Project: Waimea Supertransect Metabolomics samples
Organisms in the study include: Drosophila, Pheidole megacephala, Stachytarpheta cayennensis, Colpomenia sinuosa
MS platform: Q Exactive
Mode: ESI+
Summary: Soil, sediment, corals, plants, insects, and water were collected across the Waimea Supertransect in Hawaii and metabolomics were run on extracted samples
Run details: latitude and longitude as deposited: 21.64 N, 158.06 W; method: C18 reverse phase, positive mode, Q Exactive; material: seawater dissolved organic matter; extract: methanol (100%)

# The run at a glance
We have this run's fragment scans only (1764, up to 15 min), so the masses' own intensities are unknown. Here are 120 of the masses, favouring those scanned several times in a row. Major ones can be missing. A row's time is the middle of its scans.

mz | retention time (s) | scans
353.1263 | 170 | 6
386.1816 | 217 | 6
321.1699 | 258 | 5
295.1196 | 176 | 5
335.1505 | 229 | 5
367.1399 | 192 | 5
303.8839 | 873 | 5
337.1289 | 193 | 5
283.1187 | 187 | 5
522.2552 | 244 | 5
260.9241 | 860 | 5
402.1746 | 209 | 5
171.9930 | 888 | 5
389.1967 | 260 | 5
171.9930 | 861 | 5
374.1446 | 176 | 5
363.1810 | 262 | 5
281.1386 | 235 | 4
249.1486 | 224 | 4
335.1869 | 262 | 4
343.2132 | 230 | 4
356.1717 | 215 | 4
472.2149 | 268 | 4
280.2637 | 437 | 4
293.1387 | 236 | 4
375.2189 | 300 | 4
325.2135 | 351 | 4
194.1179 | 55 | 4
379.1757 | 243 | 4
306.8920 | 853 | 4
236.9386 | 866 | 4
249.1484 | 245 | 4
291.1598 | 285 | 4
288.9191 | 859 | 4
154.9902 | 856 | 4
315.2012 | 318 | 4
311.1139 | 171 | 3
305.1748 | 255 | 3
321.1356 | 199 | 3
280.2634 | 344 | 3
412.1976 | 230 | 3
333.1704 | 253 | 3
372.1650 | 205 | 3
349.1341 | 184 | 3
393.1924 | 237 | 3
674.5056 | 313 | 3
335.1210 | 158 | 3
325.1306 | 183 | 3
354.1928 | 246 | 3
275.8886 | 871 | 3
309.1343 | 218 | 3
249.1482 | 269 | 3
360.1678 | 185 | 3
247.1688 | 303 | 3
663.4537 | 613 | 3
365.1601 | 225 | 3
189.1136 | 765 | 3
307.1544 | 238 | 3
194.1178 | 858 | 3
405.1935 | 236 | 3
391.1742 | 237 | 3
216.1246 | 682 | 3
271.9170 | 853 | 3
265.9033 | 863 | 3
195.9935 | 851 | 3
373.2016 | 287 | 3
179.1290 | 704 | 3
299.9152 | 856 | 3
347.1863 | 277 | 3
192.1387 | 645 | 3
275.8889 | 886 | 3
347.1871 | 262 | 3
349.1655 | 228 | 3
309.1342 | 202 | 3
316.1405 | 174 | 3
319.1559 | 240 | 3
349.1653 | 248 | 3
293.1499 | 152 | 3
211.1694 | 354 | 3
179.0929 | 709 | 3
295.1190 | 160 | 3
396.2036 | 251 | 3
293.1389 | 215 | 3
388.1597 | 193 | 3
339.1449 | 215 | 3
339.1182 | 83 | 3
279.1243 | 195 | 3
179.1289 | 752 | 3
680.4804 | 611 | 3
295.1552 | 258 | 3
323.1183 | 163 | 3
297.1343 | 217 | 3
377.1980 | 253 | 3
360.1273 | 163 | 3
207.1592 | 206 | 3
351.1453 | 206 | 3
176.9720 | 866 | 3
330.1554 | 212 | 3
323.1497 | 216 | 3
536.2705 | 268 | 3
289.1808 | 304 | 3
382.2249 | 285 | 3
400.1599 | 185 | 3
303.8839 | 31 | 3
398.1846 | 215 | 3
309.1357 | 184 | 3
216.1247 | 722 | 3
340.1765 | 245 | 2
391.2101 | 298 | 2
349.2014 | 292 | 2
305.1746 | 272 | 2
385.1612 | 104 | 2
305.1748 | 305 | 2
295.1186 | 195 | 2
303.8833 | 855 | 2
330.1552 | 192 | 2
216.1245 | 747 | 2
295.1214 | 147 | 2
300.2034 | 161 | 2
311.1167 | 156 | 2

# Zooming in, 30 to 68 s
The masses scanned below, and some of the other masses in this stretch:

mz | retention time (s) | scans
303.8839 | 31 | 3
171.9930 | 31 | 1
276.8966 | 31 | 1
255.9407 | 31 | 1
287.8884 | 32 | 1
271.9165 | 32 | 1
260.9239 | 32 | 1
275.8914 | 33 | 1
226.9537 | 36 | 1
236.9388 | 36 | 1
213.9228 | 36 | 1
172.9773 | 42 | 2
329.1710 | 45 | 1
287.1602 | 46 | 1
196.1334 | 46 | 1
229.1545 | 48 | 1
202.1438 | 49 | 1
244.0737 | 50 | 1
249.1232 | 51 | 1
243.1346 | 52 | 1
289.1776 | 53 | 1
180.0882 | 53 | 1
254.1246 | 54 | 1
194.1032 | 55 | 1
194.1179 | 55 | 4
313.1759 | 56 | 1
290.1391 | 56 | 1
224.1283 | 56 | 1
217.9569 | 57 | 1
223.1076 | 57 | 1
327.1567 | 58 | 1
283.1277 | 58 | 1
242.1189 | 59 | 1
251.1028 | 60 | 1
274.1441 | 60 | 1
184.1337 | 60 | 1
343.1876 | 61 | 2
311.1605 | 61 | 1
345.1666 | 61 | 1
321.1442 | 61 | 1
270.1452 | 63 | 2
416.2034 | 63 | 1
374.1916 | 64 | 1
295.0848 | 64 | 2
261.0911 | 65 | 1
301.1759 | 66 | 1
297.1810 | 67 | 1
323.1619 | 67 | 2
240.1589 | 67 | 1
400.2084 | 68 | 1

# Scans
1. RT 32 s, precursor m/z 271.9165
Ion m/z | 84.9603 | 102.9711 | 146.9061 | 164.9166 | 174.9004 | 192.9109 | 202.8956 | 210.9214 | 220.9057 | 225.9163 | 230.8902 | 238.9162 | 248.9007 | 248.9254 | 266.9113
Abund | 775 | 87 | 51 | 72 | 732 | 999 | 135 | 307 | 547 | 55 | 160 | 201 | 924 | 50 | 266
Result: Reads as inorganic or metal-containing ion.

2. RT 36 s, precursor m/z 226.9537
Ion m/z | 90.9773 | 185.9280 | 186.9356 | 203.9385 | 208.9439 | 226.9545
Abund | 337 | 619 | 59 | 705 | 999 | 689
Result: Reads as salt cluster ion.

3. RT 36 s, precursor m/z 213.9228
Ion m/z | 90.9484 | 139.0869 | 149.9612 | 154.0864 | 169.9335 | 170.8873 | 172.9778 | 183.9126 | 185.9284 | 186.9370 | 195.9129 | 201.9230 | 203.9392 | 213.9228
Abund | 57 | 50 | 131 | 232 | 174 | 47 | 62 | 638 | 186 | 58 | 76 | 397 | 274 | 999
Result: Reads as inorganic or metal-containing ion.

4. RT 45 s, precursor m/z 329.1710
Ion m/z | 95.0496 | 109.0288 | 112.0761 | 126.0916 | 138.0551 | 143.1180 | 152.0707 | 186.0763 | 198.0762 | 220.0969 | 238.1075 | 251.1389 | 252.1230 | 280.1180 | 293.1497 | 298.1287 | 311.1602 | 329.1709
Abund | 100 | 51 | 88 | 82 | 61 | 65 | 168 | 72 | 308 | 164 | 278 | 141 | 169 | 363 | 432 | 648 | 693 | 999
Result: The ion is C15H25N2O6+.
Peaks:
95.0496 C6H7O+
109.0288 C6H5O2+
112.0761 C6H10NO+
126.0916 C7H12NO+
138.0551 C7H8NO2+
143.1180 C7H15N2O+
152.0707 C8H10NO2+
186.0763 C8H12NO4+
198.0762 C9H12NO4+
220.0969 C12H14NO3+
238.1075 C12H16NO4+ loss of C3H9NO2
251.1389 C13H19N2O3+ loss of C2H6O3
252.1230 C13H18NO4+ loss of C2H7NO2
280.1180 C14H18NO5+
293.1497 C15H21N2O4+ loss of 2 H2O
298.1287 C14H20NO6+ loss of CH5N
311.1602 C15H23N2O5+ loss of H2O
329.1709 C15H25N2O6+ (precursor)

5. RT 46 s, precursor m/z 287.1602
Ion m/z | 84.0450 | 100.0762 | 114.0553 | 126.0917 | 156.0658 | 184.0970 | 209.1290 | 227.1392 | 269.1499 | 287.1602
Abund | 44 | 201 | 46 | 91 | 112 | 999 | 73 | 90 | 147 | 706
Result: Ion formula probably C13H23N2O5+.
Peaks:
84.0450 C4H6NO+
100.0762 C5H10NO+
114.0553 C5H8NO2+
126.0917 C7H12NO+
156.0658 C7H10NO3+
184.0970 C9H14NO3+
209.1290 C11H17N2O2+ loss of C2H6O3
227.1392 C11H19N2O3+ loss of C2H4O2
269.1499 C13H21N2O4+ loss of H2O
287.1602 C13H23N2O5+ (precursor)

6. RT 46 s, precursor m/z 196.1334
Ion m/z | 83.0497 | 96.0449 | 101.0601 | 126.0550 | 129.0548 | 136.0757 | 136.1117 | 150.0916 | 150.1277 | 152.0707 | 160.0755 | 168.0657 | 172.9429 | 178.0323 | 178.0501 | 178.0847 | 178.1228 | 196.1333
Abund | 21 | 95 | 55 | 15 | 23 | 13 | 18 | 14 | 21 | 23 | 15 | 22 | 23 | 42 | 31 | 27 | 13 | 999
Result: The ion is C11H18NO2+.
Peaks:
83.0497 C5H7O+
96.0449 C5H6NO+
101.0601 C5H9O2+ loss of C6H9N
126.0550 C6H8NO2+ loss of C5H10
136.0757 C8H10NO+ loss of C3H8O
136.1117 C9H14N+ loss of C2H4O2
150.0916 C9H12NO+ loss of C2H6O
150.1277 C10H16N+ loss of CH2O2
152.0707 C8H10NO2+ loss of C3H8
178.1228 C11H16NO+ loss of H2O
196.1333 C11H18NO2+ (precursor)

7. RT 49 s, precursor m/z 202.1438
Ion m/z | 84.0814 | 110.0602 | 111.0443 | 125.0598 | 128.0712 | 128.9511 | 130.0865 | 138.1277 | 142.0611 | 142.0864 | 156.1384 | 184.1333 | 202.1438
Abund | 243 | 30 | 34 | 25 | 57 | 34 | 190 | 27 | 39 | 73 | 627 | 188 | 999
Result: Likely formula C10H19NO3 ([M+H]+, ion C10H20NO3+). Class: Carboxylic acids and derivatives.
Peaks:
84.0814 C5H10N+
110.0602 C6H8NO+
111.0443 C6H7O2+
125.0598 C7H9O2+
128.0712 C6H10NO2+ loss of C4H10O
130.0865 C6H12NO2+ loss of C4H8O
138.1277 C9H16N+ loss of CH2O2 + H2O
142.0864 C7H12NO2+ loss of C3H8O
156.1384 C9H18NO+ loss of CH2O2
184.1333 C10H18NO2+ loss of H2O
202.1438 C10H20NO3+ (precursor)
Candidates for C10H19NO3 [M+H]+, with the chance of each:
1-(3-hydroxybutan-2-yl)piperidine-2-carboxylic acid, CC(O)C(C)N1CCCCC1C(=O)O (0.22)
not listed (0.78)

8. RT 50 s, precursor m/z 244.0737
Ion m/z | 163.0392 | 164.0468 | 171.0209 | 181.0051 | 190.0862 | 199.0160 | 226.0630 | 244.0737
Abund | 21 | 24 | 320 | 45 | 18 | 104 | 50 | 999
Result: Ion formula probably C11H15ClNO3+.
Peaks:
171.0209 C8H8ClO2+ loss of C3H7NO
181.0051 C9H6ClO2+
190.0862 C11H12NO2+
199.0160 C9H8ClO3+ loss of C2H7N
226.0630 C11H13ClNO2+ loss of H2O
244.0737 C11H15ClNO3+ (precursor)

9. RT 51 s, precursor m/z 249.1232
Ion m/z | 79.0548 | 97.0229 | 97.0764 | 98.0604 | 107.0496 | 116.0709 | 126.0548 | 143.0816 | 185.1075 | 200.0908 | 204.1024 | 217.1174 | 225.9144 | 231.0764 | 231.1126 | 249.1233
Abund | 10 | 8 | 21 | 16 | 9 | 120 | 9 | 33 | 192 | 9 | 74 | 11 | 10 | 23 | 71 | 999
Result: Likely formula C13H16N2O3 ([M+H]+, ion C13H17N2O3+).
Peaks:
79.0548 C6H7+
97.0764 C5H9N2+
98.0604 C5H8NO+
107.0496 C7H7O+
116.0709 C5H10NO2+
126.0548 C6H8NO2+
143.0816 C6H11N2O2+
185.1075 C12H13N2+ loss of CH2O2 + H2O
204.1024 C12H14NO2+ loss of CH3NO
231.1126 C13H15N2O2+ loss of H2O
249.1233 C13H17N2O3+ (precursor)

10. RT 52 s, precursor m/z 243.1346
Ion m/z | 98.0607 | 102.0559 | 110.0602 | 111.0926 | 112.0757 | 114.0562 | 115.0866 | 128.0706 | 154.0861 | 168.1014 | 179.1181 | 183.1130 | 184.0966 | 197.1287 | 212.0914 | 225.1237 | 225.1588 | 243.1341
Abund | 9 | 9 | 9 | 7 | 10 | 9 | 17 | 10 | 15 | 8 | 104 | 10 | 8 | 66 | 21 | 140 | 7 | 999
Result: The ion is C11H19N2O4+. Class: Carboxylic acids and derivatives.
Peaks:
98.0607 C5H8NO+
102.0559 C4H8NO2+
110.0602 C6H8NO+
111.0926 C6H11N2+
112.0757 C6H10NO+
114.0562 C5H8NO2+
115.0866 C5H11N2O+
128.0706 C6H10NO2+
154.0861 C8H12NO2+ loss of C3H7NO2
179.1181 C10H15N2O+ loss of CH2O2 + H2O
183.1130 C9H15N2O2+ loss of C2H4O2
184.0966 C9H14NO3+ loss of C2H5NO
197.1287 C10H17N2O2+ loss of CH2O2
212.0914 C10H14NO4+ loss of CH5N
225.1237 C11H17N2O3+ loss of H2O
243.1341 C11H19N2O4+ (precursor)

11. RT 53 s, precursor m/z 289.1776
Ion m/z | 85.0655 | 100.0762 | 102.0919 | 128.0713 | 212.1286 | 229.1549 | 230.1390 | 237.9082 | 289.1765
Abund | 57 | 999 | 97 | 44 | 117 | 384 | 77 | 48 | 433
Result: The ion is C16H26NaO3+. Another ion of the same compound would help confirm this. Some main peaks are unassigned, so the spectrum may be mixed.

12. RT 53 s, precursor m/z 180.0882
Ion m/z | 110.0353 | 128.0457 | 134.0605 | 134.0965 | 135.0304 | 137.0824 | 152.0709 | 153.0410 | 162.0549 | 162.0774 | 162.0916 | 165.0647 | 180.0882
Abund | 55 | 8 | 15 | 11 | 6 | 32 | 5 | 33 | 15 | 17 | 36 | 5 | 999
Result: Likely formula C7H9N5O ([M+H]+, ion C7H10N5O+).
Peaks:
110.0353 C4H4N3O+ loss of C3H6N2
135.0304 C5H3N4O+ loss of C2H7N
137.0824 C6H9N4+ loss of HNCO
162.0549 C7H6N4O+•
162.0774 C7H8N5+ loss of H2O
180.0882 C7H10N5O+ (precursor)
Candidates for C7H9N5O [M+H]+, with the chance of each:
CN(C)c1nc2nc[nH]c2c(=O)[nH]1 (0.18)
not listed (0.82)

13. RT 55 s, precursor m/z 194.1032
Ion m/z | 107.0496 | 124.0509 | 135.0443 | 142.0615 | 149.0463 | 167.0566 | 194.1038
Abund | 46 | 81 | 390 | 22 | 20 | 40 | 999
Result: Likely formula C8H11N5O ([M+H]+, ion C8H12N5O+).

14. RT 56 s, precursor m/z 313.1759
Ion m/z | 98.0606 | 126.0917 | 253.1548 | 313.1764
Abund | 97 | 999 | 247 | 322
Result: Ion formula probably C15H25N2O5+.
Peaks:
98.0606 C5H8NO+
126.0917 C7H12NO+
253.1548 C13H21N2O3+ loss of C2H4O2
313.1764 C15H25N2O5+ (precursor)

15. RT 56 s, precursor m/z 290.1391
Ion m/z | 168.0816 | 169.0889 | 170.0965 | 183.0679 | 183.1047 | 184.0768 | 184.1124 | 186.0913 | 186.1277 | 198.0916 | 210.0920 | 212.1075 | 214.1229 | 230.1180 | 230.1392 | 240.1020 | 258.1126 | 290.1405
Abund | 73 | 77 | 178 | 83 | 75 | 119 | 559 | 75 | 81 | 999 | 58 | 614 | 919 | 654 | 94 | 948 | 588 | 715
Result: Likely formula C16H19NO4 ([M+H]+, ion C16H20NO4+).
Peaks:
168.0816 C12H10N+
170.0965 C12H12N+
184.0768 C12H10NO+
184.1124 C13H14N+
186.0913 C12H12NO+
186.1277 C13H16N+
198.0916 C13H12NO+ loss of C3H8O3
210.0920 C14H12NO+
212.1075 C14H14NO+ loss of C2H6O3
214.1229 C14H16NO+ loss of C2H4O3
230.1180 C14H16NO2+ loss of C2H4O2
240.1020 C15H14NO2+
258.1126 C15H16NO3+ loss of CH4O
290.1405 C16H20NO4+ (precursor)
Candidates for C16H19NO4 [M+H]+, with the chance of each:
C=C1CCN2C(=O)C=C3C=CC(OC)CC32C1CC(=O)O (0.15)
not listed (0.85)

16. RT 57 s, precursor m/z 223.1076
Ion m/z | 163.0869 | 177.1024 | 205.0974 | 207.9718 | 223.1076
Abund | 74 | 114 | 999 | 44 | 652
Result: Likely formula C11H14N2O3 ([M+H]+, ion C11H15N2O3+).
Peaks:
163.0869 C9H11N2O+ loss of C2H4O2
177.1024 C10H13N2O+ loss of CH2O2
205.0974 C11H13N2O2+ loss of H2O
223.1076 C11H15N2O3+ (precursor)

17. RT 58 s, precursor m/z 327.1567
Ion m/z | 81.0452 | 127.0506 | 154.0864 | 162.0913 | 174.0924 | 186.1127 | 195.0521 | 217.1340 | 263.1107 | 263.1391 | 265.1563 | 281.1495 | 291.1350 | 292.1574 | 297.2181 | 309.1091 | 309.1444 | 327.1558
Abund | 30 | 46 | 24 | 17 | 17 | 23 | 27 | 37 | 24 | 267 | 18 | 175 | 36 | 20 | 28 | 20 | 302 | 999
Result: Ion formula probably C15H23N2O6+.
Peaks:
81.0452 C4H5N2+
127.0506 C5H7N2O2+
154.0864 C8H12NO2+
162.0913 C10H12NO+
174.0924 C11H12NO+
186.1127 C9H16NO3+
217.1340 C13H17N2O+
263.1391 C14H19N2O3+ loss of CH2O2 + H2O
265.1563 C14H21N2O3+ loss of CH2O3
281.1495 C14H21N2O4+ loss of CH2O2
291.1350 C15H19N2O4+ loss of 2 H2O
309.1444 C15H21N2O5+ loss of H2O
327.1558 C15H23N2O6+ (precursor)

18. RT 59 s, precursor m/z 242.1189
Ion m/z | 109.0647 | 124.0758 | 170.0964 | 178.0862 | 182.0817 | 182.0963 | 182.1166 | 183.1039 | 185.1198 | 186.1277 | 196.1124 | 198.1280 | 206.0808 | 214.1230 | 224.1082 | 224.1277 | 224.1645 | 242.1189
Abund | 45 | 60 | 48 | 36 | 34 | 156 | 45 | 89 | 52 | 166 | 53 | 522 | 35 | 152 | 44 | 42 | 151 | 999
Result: Likely formula C15H15NO2 ([M+H]+, ion C15H16NO2+).
Peaks:
109.0647 C7H9O+
124.0758 C7H10NO+
170.0964 C12H12N+ loss of C3H4O2
178.0862 C10H12NO2+ loss of C5H4
182.0963 C13H12N+ loss of C2H4O2
183.1039 C13H13N+•
186.1277 C13H16N+ loss of C2O2
196.1124 C14H14N+ loss of CH2O2
198.1280 C14H16N+ loss of CO2
214.1230 C14H16NO+ loss of CO
224.1082 C15H14NO+ loss of H2O
242.1189 C15H16NO2+ (precursor)

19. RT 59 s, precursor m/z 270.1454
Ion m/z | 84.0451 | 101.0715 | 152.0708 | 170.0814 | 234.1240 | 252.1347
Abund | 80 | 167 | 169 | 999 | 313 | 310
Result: C12H20N3O4+ fits the precursor's mass; [M+H]+ of C12H19N3O4. Structure not assigned.
Peaks:
84.0451 C4H6NO+
101.0715 C4H9N2O+
152.0708 C8H10NO2+
170.0814 C8H12NO3+
234.1240 C12H16N3O2+ loss of 2 H2O
252.1347 C12H18N3O3+ loss of H2O

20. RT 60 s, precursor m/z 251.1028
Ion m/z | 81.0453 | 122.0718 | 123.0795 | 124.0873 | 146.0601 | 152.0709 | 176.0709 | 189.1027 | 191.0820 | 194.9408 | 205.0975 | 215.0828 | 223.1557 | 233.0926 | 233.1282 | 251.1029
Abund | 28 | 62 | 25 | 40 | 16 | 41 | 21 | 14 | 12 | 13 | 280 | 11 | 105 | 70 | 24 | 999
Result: Likely formula C12H14N2O4 ([M+H]+, ion C12H15N2O4+).
Peaks:
81.0453 C4H5N2+
146.0601 C9H8NO+
152.0709 C8H10NO2+ loss of C4H5NO2
176.0709 C10H10NO2+ loss of C2H5NO2
189.1027 C11H13N2O+ loss of CH2O3
191.0820 C10H11N2O2+ loss of C2H4O2
205.0975 C11H13N2O2+ loss of CH2O2
215.0828 C12H11N2O2+ loss of 2 H2O
233.0926 C12H13N2O3+ loss of H2O
251.1029 C12H15N2O4+ (precursor)

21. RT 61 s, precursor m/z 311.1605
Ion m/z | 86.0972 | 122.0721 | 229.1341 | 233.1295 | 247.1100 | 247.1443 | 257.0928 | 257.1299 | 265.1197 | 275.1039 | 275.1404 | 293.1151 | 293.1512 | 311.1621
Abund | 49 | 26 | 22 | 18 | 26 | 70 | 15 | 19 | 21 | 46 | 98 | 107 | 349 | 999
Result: Likely formula C15H22N2O5 ([M+H]+, ion C15H23N2O5+).
Peaks:
86.0972 C5H12N+
229.1341 C14H17N2O+
233.1295 C13H17N2O2+ loss of C2H6O3
247.1100 C13H15N2O3+
247.1443 C14H19N2O2+ loss of CH2O2 + H2O
257.1299 C15H17N2O2+ loss of 3 H2O
265.1197 C13H17N2O4+ loss of C2H6O
275.1404 C15H19N2O3+ loss of 2 H2O
293.1512 C15H21N2O4+ loss of H2O
311.1621 C15H23N2O5+ (precursor)

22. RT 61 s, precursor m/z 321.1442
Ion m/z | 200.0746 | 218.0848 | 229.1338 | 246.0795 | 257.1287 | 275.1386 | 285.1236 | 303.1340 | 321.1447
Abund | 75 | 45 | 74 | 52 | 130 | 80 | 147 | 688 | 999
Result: Likely formula C16H20N2O5 ([M+H]+, ion C16H21N2O5+).
Peaks:
229.1338 C14H17N2O+ loss of C2H4O4
257.1287 C15H17N2O2+ loss of CH2O2 + H2O
275.1386 C15H19N2O3+ loss of CH2O2
285.1236 C16H17N2O3+ loss of 2 H2O
303.1340 C16H19N2O4+ loss of H2O
321.1447 C16H21N2O5+ (precursor)
Candidates for C16H20N2O5 [M+H]+, with the chance of each:
Cc1ncc(CO)c(Cc2nc(C)c(O)c(CO)c2CO)c1O (0.18)
O=C(O)CCC(C(=O)O)N1CC2CC(C1)c1cccc(=O)n1C2 (in silico) (0.08)
not listed (0.74)

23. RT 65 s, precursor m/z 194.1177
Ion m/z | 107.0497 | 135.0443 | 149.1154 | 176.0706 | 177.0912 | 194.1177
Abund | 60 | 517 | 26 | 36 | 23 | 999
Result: The ion is C11H16NO2+.
Peaks:
107.0497 C7H7O+ loss of C4H9NO
135.0443 C8H7O2+ loss of C3H9N
177.0912 C11H13O2+ loss of NH3
194.1177 C11H16NO2+ (precursor)

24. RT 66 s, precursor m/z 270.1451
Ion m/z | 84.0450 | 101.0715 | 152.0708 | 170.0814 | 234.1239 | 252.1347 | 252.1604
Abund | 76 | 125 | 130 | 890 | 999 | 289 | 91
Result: Best formula C12H19N3O4 as [M+H]+; not identified further.
Peaks:
84.0450 C4H6NO+
101.0715 C4H9N2O+
152.0708 C8H10NO2+
170.0814 C8H12NO3+
234.1239 C12H16N3O2+ loss of 2 H2O
252.1347 C12H18N3O3+ loss of H2O

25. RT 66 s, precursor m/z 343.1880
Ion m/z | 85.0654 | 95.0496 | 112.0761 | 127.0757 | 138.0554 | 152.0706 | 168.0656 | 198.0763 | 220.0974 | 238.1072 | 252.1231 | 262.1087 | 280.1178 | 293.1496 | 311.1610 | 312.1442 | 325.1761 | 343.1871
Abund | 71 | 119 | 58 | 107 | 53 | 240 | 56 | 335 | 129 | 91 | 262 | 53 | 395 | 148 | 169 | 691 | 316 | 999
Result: Ranked ion formulas (unconfirmed): C16H27N2O6+, score 0.69. Top candidate: [M+H]+ of C16H26N2O6. Assuming C16H27N2O6+: assigned ions: 325.1761 C16H25N2O5+, 312.1442 C15H22NO6+, 311.1610 C15H23N2O5+, 293.1496 C15H21N2O4+, 280.1178 C14H18NO5+, 262.1087 C14H16NO4+, 252.1231 C13H18NO4+, 238.1072 C12H16NO4+, 198.0763 C9H12NO4+, 168.0656 C8H10NO3+, 152.0706 C8H10NO2+, 138.0554 C7H8NO2+, 127.0757 C7H11O2+, 112.0761 C6H10NO+, 95.0496 C6H7O+, 85.0654 C5H9O+.

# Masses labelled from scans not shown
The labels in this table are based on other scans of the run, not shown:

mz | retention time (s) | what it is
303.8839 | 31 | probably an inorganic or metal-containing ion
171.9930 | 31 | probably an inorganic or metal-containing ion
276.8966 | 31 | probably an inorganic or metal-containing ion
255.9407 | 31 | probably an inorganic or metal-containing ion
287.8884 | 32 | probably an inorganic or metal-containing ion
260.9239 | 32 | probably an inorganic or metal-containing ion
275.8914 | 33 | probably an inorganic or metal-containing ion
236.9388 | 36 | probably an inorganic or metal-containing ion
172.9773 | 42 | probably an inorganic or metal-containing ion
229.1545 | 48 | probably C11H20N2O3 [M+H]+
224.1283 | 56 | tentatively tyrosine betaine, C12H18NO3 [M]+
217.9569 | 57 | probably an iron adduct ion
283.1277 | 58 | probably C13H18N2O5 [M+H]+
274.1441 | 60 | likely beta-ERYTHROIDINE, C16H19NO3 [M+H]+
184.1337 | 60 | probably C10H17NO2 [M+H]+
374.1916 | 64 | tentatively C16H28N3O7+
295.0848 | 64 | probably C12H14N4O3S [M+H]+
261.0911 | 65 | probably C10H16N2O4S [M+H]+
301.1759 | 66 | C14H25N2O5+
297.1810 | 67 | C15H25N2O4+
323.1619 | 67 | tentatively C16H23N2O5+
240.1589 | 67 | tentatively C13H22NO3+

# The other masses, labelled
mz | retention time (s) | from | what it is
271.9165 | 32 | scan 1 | probably an inorganic or metal-containing ion
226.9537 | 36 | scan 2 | probably a salt cluster ion
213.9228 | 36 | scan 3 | probably an inorganic or metal-containing ion
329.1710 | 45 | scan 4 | C15H25N2O6+
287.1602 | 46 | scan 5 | tentatively C13H23N2O5+
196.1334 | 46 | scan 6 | C11H18NO2+
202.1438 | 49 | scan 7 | probably C10H19NO3 [M+H]+
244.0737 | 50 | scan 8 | tentatively C11H15ClNO3+
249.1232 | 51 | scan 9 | probably C13H16N2O3 [M+H]+
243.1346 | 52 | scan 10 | C11H19N2O4+
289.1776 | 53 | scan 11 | probably C16H26NaO3+ (the spectrum may be mixed)
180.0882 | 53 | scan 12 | probably C7H9N5O [M+H]+
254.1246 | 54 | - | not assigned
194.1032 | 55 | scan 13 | probably C8H11N5O [M+H]+
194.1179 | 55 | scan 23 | C11H16NO2+
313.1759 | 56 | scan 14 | tentatively C15H25N2O5+
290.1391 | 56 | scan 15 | probably C16H19NO4 [M+H]+
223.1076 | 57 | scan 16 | probably C11H14N2O3 [M+H]+
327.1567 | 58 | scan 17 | tentatively C15H23N2O6+
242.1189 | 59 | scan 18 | probably C15H15NO2 [M+H]+
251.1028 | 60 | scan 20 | probably C12H14N2O4 [M+H]+
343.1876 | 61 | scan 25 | not assigned
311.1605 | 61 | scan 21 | probably C15H22N2O5 [M+H]+
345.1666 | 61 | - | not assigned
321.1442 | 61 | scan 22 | probably C16H20N2O5 [M+H]+
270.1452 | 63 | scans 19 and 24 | probably C12H19N3O4 [M+H]+
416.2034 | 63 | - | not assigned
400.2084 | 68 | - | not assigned